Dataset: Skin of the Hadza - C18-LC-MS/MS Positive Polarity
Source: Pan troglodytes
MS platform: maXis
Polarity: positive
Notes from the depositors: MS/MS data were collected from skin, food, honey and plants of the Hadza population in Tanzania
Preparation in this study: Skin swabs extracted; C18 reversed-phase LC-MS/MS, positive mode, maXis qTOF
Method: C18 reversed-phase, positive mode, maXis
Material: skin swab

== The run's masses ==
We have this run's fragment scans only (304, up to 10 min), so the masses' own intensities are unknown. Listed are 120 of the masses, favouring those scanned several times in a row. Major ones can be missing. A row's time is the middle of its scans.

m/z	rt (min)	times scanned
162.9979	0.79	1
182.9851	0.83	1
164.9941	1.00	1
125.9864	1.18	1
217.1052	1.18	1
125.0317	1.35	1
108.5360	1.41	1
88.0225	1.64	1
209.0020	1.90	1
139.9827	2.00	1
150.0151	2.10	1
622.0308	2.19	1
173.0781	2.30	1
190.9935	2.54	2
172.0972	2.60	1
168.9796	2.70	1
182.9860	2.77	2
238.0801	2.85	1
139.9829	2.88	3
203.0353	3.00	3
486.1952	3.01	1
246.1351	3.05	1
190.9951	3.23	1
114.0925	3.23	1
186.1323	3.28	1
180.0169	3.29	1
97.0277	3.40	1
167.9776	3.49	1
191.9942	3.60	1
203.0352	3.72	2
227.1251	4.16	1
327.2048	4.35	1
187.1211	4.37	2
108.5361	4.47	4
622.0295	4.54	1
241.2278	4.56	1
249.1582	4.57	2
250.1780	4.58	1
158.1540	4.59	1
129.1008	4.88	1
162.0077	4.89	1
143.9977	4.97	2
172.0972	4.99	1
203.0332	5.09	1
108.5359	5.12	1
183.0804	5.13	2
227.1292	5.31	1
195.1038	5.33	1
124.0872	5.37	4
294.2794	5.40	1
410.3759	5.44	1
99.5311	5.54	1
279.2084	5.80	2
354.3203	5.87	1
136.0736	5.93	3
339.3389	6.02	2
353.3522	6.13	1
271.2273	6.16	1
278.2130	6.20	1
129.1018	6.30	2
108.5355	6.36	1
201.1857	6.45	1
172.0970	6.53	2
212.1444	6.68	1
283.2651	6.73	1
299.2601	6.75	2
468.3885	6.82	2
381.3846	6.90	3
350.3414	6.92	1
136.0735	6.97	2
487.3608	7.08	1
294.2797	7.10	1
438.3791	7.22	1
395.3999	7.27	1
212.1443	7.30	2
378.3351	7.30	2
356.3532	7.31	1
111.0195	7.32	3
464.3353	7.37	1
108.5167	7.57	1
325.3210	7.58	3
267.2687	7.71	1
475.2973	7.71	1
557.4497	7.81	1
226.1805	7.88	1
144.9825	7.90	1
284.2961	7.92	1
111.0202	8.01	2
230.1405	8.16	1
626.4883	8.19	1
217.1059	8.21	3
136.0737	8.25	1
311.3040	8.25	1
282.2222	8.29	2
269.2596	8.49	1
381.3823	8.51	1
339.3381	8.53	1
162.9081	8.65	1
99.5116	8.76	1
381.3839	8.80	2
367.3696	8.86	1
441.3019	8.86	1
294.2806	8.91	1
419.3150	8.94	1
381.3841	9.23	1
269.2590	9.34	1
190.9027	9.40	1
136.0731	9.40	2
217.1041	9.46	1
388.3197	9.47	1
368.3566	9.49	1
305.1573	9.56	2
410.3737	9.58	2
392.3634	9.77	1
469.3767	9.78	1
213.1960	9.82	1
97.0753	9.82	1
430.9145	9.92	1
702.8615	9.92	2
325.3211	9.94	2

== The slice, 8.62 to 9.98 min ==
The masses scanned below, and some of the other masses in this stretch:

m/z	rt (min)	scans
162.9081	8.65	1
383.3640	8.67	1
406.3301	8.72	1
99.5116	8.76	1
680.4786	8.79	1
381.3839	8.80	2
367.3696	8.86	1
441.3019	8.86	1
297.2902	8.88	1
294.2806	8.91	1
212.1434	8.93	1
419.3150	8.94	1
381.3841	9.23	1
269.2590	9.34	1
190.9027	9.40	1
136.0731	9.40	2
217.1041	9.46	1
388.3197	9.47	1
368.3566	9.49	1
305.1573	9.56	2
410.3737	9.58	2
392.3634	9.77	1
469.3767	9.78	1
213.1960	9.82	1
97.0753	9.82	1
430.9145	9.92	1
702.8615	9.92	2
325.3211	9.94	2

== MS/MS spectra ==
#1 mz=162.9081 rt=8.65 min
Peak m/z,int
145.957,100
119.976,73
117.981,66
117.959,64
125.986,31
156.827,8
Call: Likely inorganic or metal-containing ion. Estimated probability 0.80.

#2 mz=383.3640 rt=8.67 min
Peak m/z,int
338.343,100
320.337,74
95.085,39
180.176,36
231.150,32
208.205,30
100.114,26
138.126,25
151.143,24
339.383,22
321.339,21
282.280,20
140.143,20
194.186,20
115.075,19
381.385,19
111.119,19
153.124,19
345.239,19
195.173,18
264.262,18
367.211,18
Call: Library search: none. Formula: undetermined. Neutral losses: CH3NO to 338.343.

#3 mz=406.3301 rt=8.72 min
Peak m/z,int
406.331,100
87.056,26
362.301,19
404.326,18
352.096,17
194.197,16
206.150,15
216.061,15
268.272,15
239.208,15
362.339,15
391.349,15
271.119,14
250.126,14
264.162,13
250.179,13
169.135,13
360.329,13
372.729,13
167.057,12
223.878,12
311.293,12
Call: Best ion formula, uncertain: C25H44NO3+. A better scan would help confirm this. Much of the strong signal is not assigned to this ion.

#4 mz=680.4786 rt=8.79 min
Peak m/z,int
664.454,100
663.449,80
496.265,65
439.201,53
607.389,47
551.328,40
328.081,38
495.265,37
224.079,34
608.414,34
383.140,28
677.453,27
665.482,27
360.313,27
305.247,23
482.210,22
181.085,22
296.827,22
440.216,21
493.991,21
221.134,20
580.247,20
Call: Best ion formula, uncertain: C42H67NO4P+. This ion alone may not settle the call.

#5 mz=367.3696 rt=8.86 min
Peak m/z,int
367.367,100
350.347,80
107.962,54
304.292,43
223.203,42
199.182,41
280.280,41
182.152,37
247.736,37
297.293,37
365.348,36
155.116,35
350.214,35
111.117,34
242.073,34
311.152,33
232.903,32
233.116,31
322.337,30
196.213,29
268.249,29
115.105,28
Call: Best ion formula, uncertain: C23H47N2O+. Much of the strong signal is not assigned to this ion.

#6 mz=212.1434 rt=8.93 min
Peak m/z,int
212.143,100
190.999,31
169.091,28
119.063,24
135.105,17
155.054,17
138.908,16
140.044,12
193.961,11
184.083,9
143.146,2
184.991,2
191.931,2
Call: Best ion formula, uncertain: C15H18N+. A better scan would help confirm this.

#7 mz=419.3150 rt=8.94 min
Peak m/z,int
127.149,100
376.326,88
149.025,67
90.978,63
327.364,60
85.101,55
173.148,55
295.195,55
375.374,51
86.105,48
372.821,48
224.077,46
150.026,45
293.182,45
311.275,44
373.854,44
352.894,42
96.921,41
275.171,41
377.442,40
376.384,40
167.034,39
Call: Best ion formula, uncertain: C26H43O4+. A better scan would help confirm this. Much of the strong signal is not assigned to this ion.

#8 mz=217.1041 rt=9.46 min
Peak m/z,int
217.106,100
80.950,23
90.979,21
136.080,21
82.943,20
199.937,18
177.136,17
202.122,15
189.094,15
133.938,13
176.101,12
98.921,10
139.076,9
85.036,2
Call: Likely inorganic or metal-containing ion. A better scan would help confirm this. Estimated probability 0.76.

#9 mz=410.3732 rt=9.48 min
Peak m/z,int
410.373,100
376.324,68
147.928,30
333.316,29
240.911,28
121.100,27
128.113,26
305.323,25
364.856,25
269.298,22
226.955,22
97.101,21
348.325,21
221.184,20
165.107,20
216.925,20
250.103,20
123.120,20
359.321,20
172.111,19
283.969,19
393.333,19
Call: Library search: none. Formula: undetermined.

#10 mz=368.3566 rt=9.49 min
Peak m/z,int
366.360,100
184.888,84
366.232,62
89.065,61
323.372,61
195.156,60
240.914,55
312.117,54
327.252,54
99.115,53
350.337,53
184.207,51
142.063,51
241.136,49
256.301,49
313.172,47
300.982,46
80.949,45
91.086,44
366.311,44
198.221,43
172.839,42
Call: Best ion formula, uncertain: C23H46NO2+. A better scan would help confirm this. Much of the strong signal is not assigned to this ion.

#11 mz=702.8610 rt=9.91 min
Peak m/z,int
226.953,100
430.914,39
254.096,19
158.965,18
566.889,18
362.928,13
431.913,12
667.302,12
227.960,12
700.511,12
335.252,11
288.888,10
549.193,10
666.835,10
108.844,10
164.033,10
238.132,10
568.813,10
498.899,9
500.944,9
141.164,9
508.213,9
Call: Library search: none. Formula: undetermined.

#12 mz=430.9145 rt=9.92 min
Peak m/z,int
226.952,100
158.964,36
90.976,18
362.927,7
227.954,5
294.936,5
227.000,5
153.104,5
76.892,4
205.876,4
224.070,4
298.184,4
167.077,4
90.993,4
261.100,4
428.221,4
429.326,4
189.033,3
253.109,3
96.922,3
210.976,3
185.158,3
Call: Likely salt cluster ion. Estimated probability 0.80.

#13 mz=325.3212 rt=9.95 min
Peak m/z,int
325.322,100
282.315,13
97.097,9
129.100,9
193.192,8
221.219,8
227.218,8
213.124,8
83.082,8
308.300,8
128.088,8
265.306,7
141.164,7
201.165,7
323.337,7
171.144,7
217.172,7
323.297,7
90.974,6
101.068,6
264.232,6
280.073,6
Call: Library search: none. Formula: undetermined. Neutral losses: HNCO to 282.315.

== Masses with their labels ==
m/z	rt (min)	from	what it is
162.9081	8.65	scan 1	probably an inorganic or metal-containing ion
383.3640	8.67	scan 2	not assigned
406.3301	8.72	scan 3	tentatively C25H44NO3+ (the spectrum may be mixed)
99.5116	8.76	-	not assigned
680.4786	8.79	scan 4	tentatively C42H67NO4P+
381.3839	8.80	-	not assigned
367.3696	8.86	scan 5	tentatively C23H47N2O+ (the spectrum may be mixed)
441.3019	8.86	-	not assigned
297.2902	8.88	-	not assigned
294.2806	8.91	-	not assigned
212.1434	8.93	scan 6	tentatively C15H18N+
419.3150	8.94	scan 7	tentatively C26H43O4+ (the spectrum may be mixed)
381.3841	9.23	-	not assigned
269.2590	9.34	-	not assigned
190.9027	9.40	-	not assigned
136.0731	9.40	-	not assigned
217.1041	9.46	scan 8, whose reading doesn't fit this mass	not assigned
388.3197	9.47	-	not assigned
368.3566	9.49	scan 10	tentatively C23H46NO2+ (the spectrum may be mixed)
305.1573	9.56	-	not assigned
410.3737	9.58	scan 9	not assigned
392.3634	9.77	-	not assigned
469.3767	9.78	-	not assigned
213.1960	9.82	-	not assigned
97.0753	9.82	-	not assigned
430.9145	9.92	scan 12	probably a salt cluster ion
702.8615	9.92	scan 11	not assigned
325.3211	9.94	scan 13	not assigned